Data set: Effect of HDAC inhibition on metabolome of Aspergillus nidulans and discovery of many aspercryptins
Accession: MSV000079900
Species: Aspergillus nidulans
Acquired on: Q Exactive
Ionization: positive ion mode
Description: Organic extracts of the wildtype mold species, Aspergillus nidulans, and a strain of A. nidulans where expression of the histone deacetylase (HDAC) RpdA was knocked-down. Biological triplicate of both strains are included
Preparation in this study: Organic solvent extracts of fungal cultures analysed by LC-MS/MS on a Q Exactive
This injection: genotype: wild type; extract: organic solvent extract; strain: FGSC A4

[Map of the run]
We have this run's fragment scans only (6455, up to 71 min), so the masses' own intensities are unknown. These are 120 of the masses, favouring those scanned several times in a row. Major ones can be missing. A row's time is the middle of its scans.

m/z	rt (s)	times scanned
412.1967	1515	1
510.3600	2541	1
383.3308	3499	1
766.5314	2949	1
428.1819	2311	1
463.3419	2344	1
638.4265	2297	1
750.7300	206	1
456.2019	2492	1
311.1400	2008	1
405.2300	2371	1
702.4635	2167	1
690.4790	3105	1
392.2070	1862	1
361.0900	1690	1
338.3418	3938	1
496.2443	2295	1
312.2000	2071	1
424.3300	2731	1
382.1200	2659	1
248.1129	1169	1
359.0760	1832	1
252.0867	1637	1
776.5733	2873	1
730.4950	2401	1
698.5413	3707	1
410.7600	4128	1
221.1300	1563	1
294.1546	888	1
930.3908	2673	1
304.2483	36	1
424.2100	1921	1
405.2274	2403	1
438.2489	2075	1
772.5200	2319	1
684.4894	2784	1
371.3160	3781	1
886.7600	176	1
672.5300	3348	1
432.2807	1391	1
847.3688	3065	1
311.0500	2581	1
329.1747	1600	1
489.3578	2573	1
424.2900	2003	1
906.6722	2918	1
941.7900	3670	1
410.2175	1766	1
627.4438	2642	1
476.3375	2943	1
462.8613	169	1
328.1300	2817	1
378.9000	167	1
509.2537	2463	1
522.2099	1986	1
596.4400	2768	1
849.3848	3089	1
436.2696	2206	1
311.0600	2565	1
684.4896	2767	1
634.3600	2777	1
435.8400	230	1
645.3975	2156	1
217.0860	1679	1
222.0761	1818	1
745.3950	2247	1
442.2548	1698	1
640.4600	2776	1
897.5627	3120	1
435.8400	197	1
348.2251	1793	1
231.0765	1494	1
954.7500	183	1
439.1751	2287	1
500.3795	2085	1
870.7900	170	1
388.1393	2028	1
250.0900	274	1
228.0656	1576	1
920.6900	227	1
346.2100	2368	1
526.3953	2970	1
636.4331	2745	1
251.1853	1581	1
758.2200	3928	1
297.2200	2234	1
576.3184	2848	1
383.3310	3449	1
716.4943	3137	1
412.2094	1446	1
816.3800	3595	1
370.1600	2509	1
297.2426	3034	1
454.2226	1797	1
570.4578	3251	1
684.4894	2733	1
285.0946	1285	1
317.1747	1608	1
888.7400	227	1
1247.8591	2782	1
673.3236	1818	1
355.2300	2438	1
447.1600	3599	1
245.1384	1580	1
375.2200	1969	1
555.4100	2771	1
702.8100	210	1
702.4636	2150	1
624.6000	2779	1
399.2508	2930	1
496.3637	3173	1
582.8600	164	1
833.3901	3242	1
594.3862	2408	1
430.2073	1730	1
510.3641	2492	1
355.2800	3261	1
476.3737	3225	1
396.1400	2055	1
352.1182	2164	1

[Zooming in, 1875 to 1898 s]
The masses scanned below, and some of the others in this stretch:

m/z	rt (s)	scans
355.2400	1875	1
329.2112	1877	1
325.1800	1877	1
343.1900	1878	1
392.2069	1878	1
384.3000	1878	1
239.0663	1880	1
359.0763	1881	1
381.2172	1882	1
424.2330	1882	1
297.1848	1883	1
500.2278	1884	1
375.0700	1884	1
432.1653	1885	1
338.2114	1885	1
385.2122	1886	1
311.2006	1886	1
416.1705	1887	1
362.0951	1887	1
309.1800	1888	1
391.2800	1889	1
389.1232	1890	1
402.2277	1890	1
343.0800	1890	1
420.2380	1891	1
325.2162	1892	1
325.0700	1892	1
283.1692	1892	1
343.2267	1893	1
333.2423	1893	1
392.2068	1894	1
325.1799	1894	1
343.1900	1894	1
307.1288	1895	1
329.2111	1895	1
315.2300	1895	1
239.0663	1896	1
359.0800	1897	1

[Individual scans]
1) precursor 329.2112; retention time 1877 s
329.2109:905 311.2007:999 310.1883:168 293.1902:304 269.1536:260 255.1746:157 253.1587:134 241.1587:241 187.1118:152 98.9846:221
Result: The ion is C21H29O3+.
Fragment ions: m/z 329.2109 C21H29O3+ precursor; m/z 311.2007 C21H27O2+ loss of H2O; m/z 293.1902 C21H25O+ loss of 2 H2O; m/z 269.1536 C18H21O2+ loss of C3H8O; m/z 255.1746 C18H23O+ loss of C3H6O2; m/z 253.1587 C18H21O+ loss of C3H8O2; m/z 241.1587 C17H21O+ loss of C4H8O2; m/z 187.1118 C13H15O+

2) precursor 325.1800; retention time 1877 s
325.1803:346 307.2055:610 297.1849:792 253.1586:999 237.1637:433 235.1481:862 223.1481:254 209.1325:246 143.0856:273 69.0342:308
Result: The ion is C21H25O3+.
Fragment ions: m/z 325.1803 C21H25O3+ precursor; m/z 297.1849 C20H25O2+ loss of CO; m/z 253.1586 C18H21O+ loss of C3H4O2; m/z 237.1637 C18H21+ loss of C3H4O3; m/z 235.1481 C18H19+ loss of C3H6O3; m/z 223.1481 C17H19+; m/z 209.1325 C16H17+; m/z 143.0856 C11H11+; m/z 69.0342 C4H5O+

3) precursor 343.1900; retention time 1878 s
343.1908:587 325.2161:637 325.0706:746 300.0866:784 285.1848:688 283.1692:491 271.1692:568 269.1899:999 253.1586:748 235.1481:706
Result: The ion is C21H27O4+.
Fragment ions: m/z 343.1908 C21H27O4+ precursor; m/z 285.1848 C19H25O2+ loss of C2H2O2; m/z 283.1692 C19H23O2+ loss of C2H4O2; m/z 271.1692 C18H23O2+ loss of C3H4O2; m/z 269.1899 C19H25O+ loss of C2H2O3; m/z 253.1586 C18H21O+ loss of C3H6O3; m/z 235.1481 C18H19+

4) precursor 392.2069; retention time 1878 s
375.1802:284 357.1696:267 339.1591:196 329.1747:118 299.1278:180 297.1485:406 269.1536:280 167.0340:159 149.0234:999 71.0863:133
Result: C21H30NO6+; most likely C21H26O6 as [M+NH4]+. No structure assigned.
Fragment ions: m/z 375.1802 C21H27O6+ loss of NH3; m/z 357.1696 C21H25O5+ loss of H2O + NH3; m/z 339.1591 C21H23O4+ loss of 2 H2O + NH3; m/z 329.1747 C20H25O4+ loss of CH5NO2; m/z 299.1278 C18H19O4+; m/z 297.1485 C19H21O3+; m/z 269.1536 C18H21O2+; m/z 167.0340 C8H7O4+; m/z 149.0234 C8H5O3+; m/z 71.0863 C5H11+

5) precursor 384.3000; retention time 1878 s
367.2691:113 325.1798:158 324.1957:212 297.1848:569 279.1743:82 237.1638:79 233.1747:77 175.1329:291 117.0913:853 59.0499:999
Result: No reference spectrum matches. No formula scored well. Fragments with one fitting formula: 117.0913 C6H13O2+, 59.0499 C3H7O+.

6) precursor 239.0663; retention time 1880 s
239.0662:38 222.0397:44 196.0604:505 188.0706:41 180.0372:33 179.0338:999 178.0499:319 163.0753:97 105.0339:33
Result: Ion formula probably C10H11N2O5+.
Fragment ions: m/z 239.0662 C10H11N2O5+ precursor; m/z 222.0397 C10H8NO5+ loss of NH3; m/z 196.0604 C9H10NO4+ loss of HNCO; m/z 179.0338 C9H7O4+ loss of CH4N2O; m/z 178.0499 C9H8NO3+ loss of CH3NO2

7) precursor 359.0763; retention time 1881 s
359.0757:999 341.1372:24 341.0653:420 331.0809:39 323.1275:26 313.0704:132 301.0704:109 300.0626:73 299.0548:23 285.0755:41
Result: C18H15O8+; most likely C18H14O8 as [M+H]+. No structure assigned.
Fragment ions: m/z 359.0757 C18H15O8+ precursor; m/z 341.0653 C18H13O7+ loss of H2O; m/z 331.0809 C17H15O7+ loss of CO; m/z 313.0704 C17H13O6+ loss of CH2O2; m/z 301.0704 C16H13O6+ loss of C2H2O2; m/z 300.0626 C16H12O6+•; m/z 299.0548 C16H11O6+ loss of C2H4O2; m/z 285.0755 C16H13O5+ loss of C2H2O3

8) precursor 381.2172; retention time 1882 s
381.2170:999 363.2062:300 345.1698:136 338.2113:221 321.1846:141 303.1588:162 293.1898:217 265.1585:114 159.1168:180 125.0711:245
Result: Ion formula probably C23H29N2O3+.
Fragment ions: m/z 381.2170 C23H29N2O3+ precursor; m/z 363.2062 C23H27N2O2+ loss of H2O; m/z 338.2113 C22H28NO2+ loss of HNCO; m/z 321.1846 C22H25O2+ loss of CH4N2O; m/z 293.1898 C21H25O+ loss of C2H4N2O2; m/z 265.1585 C19H21O+; m/z 159.1168 C12H15+; m/z 125.0711 C6H9N2O+

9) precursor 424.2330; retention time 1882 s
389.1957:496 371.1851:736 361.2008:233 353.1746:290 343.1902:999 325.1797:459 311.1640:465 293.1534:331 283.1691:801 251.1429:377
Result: C22H34NO7+; most likely C22H30O7 as [M+NH4]+. No structure assigned.
Fragment ions: m/z 389.1957 C22H29O6+ loss of H2O + NH3; m/z 371.1851 C22H27O5+ loss of 2 H2O + NH3; m/z 361.2008 C21H29O5+ loss of CH5NO2; m/z 353.1746 C22H25O4+; m/z 343.1902 C21H27O4+; m/z 325.1797 C21H25O3+; m/z 311.1640 C20H23O3+; m/z 293.1534 C20H21O2+; m/z 283.1691 C19H23O2+
Candidates for C22H30O7 [M+NH4]+, with the chance of each: 18% C=C1CC23CC1(O)CCC2C1(C=O)CC(O)CC(C)(C(=O)OC)C1C3C(=O)OC; 5% C=C1C(O)C23CC1(O)CCC2C1(C=O)CCCC(C)(C(=O)OC)C1C3C(=O)OC; 5% C=C1CC23CC1(O)C(O)CC2C1(C=O)CCCC(C)(C(=O)OC)C1C3C(=O)OC; 4% C=C1CC23CC1(O)CCC2C1(C=O)CCC(O)C(C)(C(=O)OC)C1C3C(=O)OC; 68% something else

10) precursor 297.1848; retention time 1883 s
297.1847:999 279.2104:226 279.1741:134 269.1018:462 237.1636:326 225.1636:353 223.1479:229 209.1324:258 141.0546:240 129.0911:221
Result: The ion is C20H25O2+.
Fragment ions: m/z 297.1847 C20H25O2+ precursor; m/z 279.1741 C20H23O+ loss of H2O; m/z 237.1636 C18H21+ loss of C2H4O2; m/z 225.1636 C17H21+ loss of C3H4O2; m/z 223.1479 C17H19+ loss of C3H6O2; m/z 209.1324 C16H17+ loss of C4H8O2; m/z 129.0911 C7H13O2+

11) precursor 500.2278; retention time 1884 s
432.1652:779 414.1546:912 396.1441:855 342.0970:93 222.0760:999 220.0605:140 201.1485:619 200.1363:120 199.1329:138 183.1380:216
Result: Ion formula probably C27H34NO8+.
Fragment ions: m/z 432.1652 C22H26NO8+ loss of C5H8; m/z 414.1546 C22H24NO7+ loss of C5H10O; m/z 396.1441 C22H22NO6+; m/z 342.0970 C18H16NO6+; m/z 222.0760 C11H12NO4+; m/z 220.0605 C11H10NO4+; m/z 201.1485 C11H21O3+; m/z 199.1329 C11H19O3+; m/z 183.1380 C11H19O2+

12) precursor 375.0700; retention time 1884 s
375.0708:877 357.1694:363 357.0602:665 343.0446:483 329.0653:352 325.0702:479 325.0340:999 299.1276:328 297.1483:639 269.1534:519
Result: C18H15O9+; most likely C18H14O9 as [M+H]+. No structure assigned.

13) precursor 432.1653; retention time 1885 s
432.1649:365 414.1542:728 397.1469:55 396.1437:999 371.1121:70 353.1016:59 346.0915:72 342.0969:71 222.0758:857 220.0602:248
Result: The ion is C22H26NO8+.
Fragment ions: m/z 432.1649 C22H26NO8+ precursor; m/z 414.1542 C22H24NO7+ loss of H2O; m/z 396.1437 C22H22NO6+ loss of 2 H2O; m/z 371.1121 C20H19O7+ loss of C2H7NO; m/z 353.1016 C20H17O6+; m/z 346.0915 C17H16NO7+ loss of C5H10O; m/z 342.0969 C18H16NO6+ loss of C4H10O2; m/z 222.0758 C11H12NO4+; m/z 220.0602 C11H10NO4+

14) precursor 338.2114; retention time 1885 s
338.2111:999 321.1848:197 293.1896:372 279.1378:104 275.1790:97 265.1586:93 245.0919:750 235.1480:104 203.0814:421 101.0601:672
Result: The ion is C22H28NO2+. Another ion of the same compound would help confirm this.
Fragment ions: m/z 338.2111 C22H28NO2+ precursor; m/z 321.1848 C22H25O2+ loss of NH3; m/z 293.1896 C21H25O+ loss of CH3NO; m/z 279.1378 C19H19O2+ loss of C3H9N; m/z 275.1790 C21H23+ loss of CH5NO2; m/z 265.1586 C19H21O+ loss of C3H7NO; m/z 235.1480 C18H19+; m/z 101.0601 C5H9O2+

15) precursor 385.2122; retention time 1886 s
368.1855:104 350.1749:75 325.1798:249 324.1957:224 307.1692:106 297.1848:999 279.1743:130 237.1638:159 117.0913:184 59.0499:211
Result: The ion is C22H29N2O4+.
Fragment ions: m/z 368.1855 C22H26NO4+ loss of NH3; m/z 350.1749 C22H24NO3+ loss of H2O + NH3; m/z 325.1798 C21H25O3+ loss of CH4N2O; m/z 324.1957 C21H26NO2+ loss of CH3NO2; m/z 307.1692 C21H23O2+ loss of CH6N2O2; m/z 297.1848 C20H25O2+ loss of C2H4N2O2; m/z 279.1743 C20H23O+; m/z 237.1638 C18H21+; m/z 117.0913 C6H13O2+; m/z 59.0499 C3H7O+

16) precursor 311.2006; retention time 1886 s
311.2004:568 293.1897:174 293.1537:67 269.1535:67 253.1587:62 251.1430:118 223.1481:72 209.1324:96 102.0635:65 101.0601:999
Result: The ion is C21H27O2+.
Fragment ions: m/z 311.2004 C21H27O2+ precursor; m/z 293.1897 C21H25O+ loss of H2O; m/z 269.1535 C18H21O2+ loss of C3H6; m/z 253.1587 C18H21O+ loss of C3H6O; m/z 251.1430 C18H19O+ loss of C3H8O; m/z 223.1481 C17H19+ loss of C4H8O2; m/z 209.1324 C16H17+; m/z 101.0601 C5H9O2+

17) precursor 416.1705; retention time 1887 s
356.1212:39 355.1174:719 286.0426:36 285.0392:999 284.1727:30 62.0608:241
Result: C22H26NO7+; most likely C22H25NO7 as [M+H]+. No structure assigned. Class: Anthracenes.
Fragment ions: m/z 355.1174 C20H19O6+ loss of C2H7NO; m/z 285.0392 C15H9O6+; m/z 62.0608 C2H8NO+
Candidates for C22H25NO7 [M+H]+, with the chance of each: 14% CCCCCC(NCCO)c1c(O)cc2c(c1O)C(=O)c1c(O)cc(O)cc1C2=O (in silico); 86% something else

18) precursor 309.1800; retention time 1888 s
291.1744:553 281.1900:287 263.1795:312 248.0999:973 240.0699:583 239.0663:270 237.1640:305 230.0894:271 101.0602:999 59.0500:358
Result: Likely calcium adduct ion: CaC16H31NS+.

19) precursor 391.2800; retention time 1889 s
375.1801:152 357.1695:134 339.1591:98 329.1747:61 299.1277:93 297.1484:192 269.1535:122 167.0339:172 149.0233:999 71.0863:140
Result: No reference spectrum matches. No formula scored well. Fragments with one fitting formula: 71.0863 C5H11+.

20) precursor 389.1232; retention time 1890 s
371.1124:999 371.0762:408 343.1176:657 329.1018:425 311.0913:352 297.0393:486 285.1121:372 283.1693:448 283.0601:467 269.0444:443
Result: C20H21O8+; most likely C20H20O8 as [M+H]+. No structure assigned.
Fragment ions: m/z 371.1124 C20H19O7+ loss of H2O; m/z 343.1176 C19H19O6+ loss of CH2O2; m/z 329.1018 C18H17O6+ loss of C2H4O2; m/z 311.0913 C18H15O5+ loss of C2H6O3; m/z 285.1121 C17H17O4+; m/z 283.0601 C16H11O5+; m/z 269.0444 C15H9O5+

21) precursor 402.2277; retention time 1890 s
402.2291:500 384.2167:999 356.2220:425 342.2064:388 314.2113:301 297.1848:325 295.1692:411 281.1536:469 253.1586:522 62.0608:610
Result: The ion is C23H32NO5+.
Fragment ions: m/z 402.2291 C23H32NO5+ precursor; m/z 384.2167 C23H30NO4+ loss of H2O; m/z 356.2220 C22H30NO3+ loss of CH2O2; m/z 342.2064 C21H28NO3+ loss of C2H4O2; m/z 314.2113 C20H28NO2+ loss of C3H4O3; m/z 297.1848 C20H25O2+; m/z 295.1692 C20H23O2+; m/z 281.1536 C19H21O2+; m/z 253.1586 C18H21O+; m/z 62.0608 C2H8NO+

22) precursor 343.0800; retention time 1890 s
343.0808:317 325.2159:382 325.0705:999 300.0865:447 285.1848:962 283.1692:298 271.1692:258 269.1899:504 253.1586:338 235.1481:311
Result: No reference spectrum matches. No formula scored well. Precursor loses H2O to 325.0705.

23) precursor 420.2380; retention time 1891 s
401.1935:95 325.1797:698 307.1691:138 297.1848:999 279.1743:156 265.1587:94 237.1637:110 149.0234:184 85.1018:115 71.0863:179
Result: Ion formula probably C23H34NO6+.
Fragment ions: m/z 325.1797 C21H25O3+; m/z 307.1691 C21H23O2+; m/z 297.1848 C20H25O2+; m/z 279.1743 C20H23O+; m/z 237.1637 C18H21+; m/z 149.0234 C8H5O3+; m/z 85.1018 C6H13+; m/z 71.0863 C5H11+

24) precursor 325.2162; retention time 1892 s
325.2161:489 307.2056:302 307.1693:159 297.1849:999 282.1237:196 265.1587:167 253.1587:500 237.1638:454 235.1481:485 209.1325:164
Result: The ion is C22H29O2+.
Fragment ions: m/z 325.2161 C22H29O2+ precursor; m/z 307.2056 C22H27O+ loss of H2O; m/z 297.1849 C20H25O2+ loss of C2H4; m/z 265.1587 C19H21O+ loss of C3H8O; m/z 253.1587 C18H21O+ loss of C4H8O; m/z 237.1638 C18H21+ loss of C4H8O2; m/z 235.1481 C18H19+ loss of C4H10O2; m/z 209.1325 C16H17+

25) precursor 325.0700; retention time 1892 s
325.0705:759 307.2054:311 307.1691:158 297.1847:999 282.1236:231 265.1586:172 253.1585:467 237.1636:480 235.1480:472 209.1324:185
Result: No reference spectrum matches. No formula scored well.

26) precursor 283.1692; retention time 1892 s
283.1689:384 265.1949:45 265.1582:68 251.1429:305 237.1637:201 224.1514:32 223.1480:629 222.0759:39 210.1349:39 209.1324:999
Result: The ion is C19H23O2+.
Fragment ions: m/z 283.1689 C19H23O2+ precursor; m/z 265.1582 C19H21O+ loss of H2O; m/z 251.1429 C18H19O+ loss of CH4O; m/z 237.1637 C18H21+ loss of CH2O2; m/z 223.1480 C17H19+ loss of C2H4O2; m/z 209.1324 C16H17+ loss of C3H6O2

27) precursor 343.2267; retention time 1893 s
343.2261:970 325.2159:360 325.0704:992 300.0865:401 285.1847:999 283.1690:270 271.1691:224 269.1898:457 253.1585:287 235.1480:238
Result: The ion is C22H31O3+.
Fragment ions: m/z 343.2261 C22H31O3+ precursor; m/z 325.2159 C22H29O2+ loss of H2O; m/z 285.1847 C19H25O2+ loss of C3H6O; m/z 283.1690 C19H23O2+ loss of C3H8O; m/z 271.1691 C18H23O2+ loss of C4H8O; m/z 269.1898 C19H25O+ loss of C3H6O2; m/z 253.1585 C18H21O+ loss of C4H10O2

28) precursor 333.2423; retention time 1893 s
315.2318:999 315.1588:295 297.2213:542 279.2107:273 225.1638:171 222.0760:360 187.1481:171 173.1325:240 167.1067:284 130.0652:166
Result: C21H33O3+; most likely C21H32O3 as [M+H]+. No structure assigned.
Fragment ions: m/z 315.2318 C21H31O2+ loss of H2O; m/z 297.2213 C21H29O+ loss of 2 H2O; m/z 279.2107 C21H27+ loss of 3 H2O; m/z 187.1481 C14H19+; m/z 173.1325 C13H17+; m/z 167.1067 C10H15O2+

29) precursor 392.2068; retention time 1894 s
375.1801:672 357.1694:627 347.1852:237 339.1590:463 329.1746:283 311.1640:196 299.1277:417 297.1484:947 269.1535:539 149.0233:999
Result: C21H30NO6+; most likely C21H26O6 as [M+NH4]+. No structure assigned.
Fragment ions: m/z 375.1801 C21H27O6+ loss of NH3; m/z 357.1694 C21H25O5+ loss of H2O + NH3; m/z 347.1852 C20H27O5+ loss of CH3NO; m/z 339.1590 C21H23O4+ loss of 2 H2O + NH3; m/z 329.1746 C20H25O4+ loss of CH5NO2; m/z 311.1640 C20H23O3+; m/z 299.1277 C18H19O4+; m/z 297.1484 C19H21O3+; m/z 269.1535 C18H21O2+; m/z 149.0233 C8H5O3+

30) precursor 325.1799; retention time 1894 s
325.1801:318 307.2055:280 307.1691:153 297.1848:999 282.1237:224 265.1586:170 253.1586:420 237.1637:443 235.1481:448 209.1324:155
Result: The ion is C21H25O3+.
Fragment ions: m/z 325.1801 C21H25O3+ precursor; m/z 307.1691 C21H23O2+ loss of H2O; m/z 297.1848 C20H25O2+ loss of CO; m/z 265.1586 C19H21O+ loss of C2H4O2; m/z 253.1586 C18H21O+ loss of C3H4O2; m/z 237.1637 C18H21+ loss of C3H4O3; m/z 235.1481 C18H19+ loss of C3H6O3; m/z 209.1324 C16H17+

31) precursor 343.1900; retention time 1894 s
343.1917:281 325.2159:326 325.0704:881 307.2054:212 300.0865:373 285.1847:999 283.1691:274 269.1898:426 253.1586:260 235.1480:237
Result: The ion is C21H27O4+.
Fragment ions: m/z 343.1917 C21H27O4+ precursor; m/z 285.1847 C19H25O2+ loss of C2H2O2; m/z 283.1691 C19H23O2+ loss of C2H4O2; m/z 269.1898 C19H25O+ loss of C2H2O3; m/z 253.1586 C18H21O+ loss of C3H6O3; m/z 235.1480 C18H19+

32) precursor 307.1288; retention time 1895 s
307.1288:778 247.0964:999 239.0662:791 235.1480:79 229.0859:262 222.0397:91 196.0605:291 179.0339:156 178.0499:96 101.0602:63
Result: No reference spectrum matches. Candidate ion formulas, none certain: C15H19N2O5+, score 0.64. Top candidate: [M+H]+ of C15H18N2O5. If C15H19N2O5+: fragments: 247.0964 C14H15O4+, 239.0662 C10H11N2O5+, 229.0859 C14H13O3+, 222.0397 C10H8NO5+, 196.0605 C9H10NO4+, 179.0339 C9H7O4+, 178.0499 C9H8NO3+, 101.0602 C5H9O2+. Precursor loses C5H8 to 239.0662.

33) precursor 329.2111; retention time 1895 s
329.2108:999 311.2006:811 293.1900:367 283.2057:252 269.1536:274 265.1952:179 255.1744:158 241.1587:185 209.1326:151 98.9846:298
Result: The ion is C21H29O3+.
Fragment ions: m/z 329.2108 C21H29O3+ precursor; m/z 311.2006 C21H27O2+ loss of H2O; m/z 293.1900 C21H25O+ loss of 2 H2O; m/z 283.2057 C20H27O+ loss of CH2O2; m/z 269.1536 C18H21O2+ loss of C3H8O; m/z 265.1952 C20H25+ loss of CH2O2 + H2O; m/z 255.1744 C18H23O+ loss of C3H6O2; m/z 241.1587 C17H21O+ loss of C4H8O2; m/z 209.1326 C16H17+

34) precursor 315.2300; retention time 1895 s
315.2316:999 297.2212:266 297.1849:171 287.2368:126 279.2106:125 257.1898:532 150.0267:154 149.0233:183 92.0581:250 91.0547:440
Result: Ion formula probably C21H31O2+.
Fragment ions: m/z 315.2316 C21H31O2+ precursor; m/z 297.2212 C21H29O+ loss of H2O; m/z 287.2368 C20H31O+ loss of CO; m/z 279.2106 C21H27+ loss of 2 H2O; m/z 257.1898 C18H25O+ loss of C3H6O; m/z 91.0547 C7H7+

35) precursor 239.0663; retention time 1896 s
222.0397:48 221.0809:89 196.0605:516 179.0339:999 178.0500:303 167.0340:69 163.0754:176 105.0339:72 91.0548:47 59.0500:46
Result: Ion formula probably C10H11N2O5+.
Fragment ions: m/z 222.0397 C10H8NO5+ loss of NH3; m/z 196.0605 C9H10NO4+ loss of HNCO; m/z 179.0339 C9H7O4+ loss of CH4N2O; m/z 178.0500 C9H8NO3+ loss of CH3NO2; m/z 167.0340 C8H7O4+ loss of C2H4N2O; m/z 105.0339 C7H5O+; m/z 91.0548 C7H7+; m/z 59.0500 C3H7O+

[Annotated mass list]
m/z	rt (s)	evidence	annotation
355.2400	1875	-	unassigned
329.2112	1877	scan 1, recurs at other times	C21H29O3+ (perhaps background, or a peak's tail)
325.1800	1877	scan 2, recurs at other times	C21H25O3+ (perhaps background, or a peak's tail)
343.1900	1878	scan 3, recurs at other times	C21H27O4+ (perhaps background, or a peak's tail)
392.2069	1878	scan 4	probably C21H26O6 [M+NH4]+
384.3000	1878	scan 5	unassigned
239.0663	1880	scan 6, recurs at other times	tentatively C10H11N2O5+ (perhaps background, or a peak's tail)
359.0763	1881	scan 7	probably C18H14O8 [M+H]+
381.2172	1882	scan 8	tentatively C23H29N2O3+
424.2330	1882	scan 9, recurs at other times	probably C22H30O7 [M+NH4]+ (perhaps background, or a peak's tail)
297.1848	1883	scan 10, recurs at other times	C20H25O2+ (perhaps background, or a peak's tail)
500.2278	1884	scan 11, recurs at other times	tentatively C27H34NO8+ (perhaps background, or a peak's tail)
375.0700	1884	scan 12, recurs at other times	probably C18H14O9 [M+H]+ (perhaps background, or a peak's tail)
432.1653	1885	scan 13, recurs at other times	C22H26NO8+ (perhaps background, or a peak's tail)
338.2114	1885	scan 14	probably C22H28NO2+
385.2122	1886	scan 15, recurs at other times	C22H29N2O4+ (perhaps background, or a peak's tail)
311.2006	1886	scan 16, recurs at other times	C21H27O2+ (perhaps background, or a peak's tail)
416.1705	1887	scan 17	probably C22H25NO7 [M+H]+
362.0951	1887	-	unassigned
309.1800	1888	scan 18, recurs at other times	probably a calcium adduct ion (perhaps background, or a peak's tail)
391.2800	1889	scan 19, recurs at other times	unassigned (perhaps background, or a peak's tail)
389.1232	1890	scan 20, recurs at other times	probably C20H20O8 [M+H]+ (perhaps background, or a peak's tail)
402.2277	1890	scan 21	C23H32NO5+
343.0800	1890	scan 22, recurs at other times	unassigned (perhaps background, or a peak's tail)
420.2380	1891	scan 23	tentatively C23H34NO6+
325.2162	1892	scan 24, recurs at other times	C22H29O2+ (perhaps background, or a peak's tail)
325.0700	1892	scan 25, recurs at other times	unassigned (perhaps background, or a peak's tail)
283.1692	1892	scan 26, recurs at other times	C19H23O2+ (perhaps background, or a peak's tail)
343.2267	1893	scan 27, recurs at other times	C22H31O3+ (perhaps background, or a peak's tail)
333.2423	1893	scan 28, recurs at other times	probably C21H32O3 [M+H]+ (perhaps background, or a peak's tail)
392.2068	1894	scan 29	probably C21H26O6 [M+NH4]+
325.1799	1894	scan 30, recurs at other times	C21H25O3+ (perhaps background, or a peak's tail)
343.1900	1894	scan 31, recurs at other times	C21H27O4+ (perhaps background, or a peak's tail)
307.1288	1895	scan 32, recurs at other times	unassigned (perhaps background, or a peak's tail)
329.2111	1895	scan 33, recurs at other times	C21H29O3+ (perhaps background, or a peak's tail)
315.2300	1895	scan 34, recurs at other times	tentatively C21H31O2+ (perhaps background, or a peak's tail)
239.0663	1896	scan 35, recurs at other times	tentatively C10H11N2O5+ (perhaps background, or a peak's tail)
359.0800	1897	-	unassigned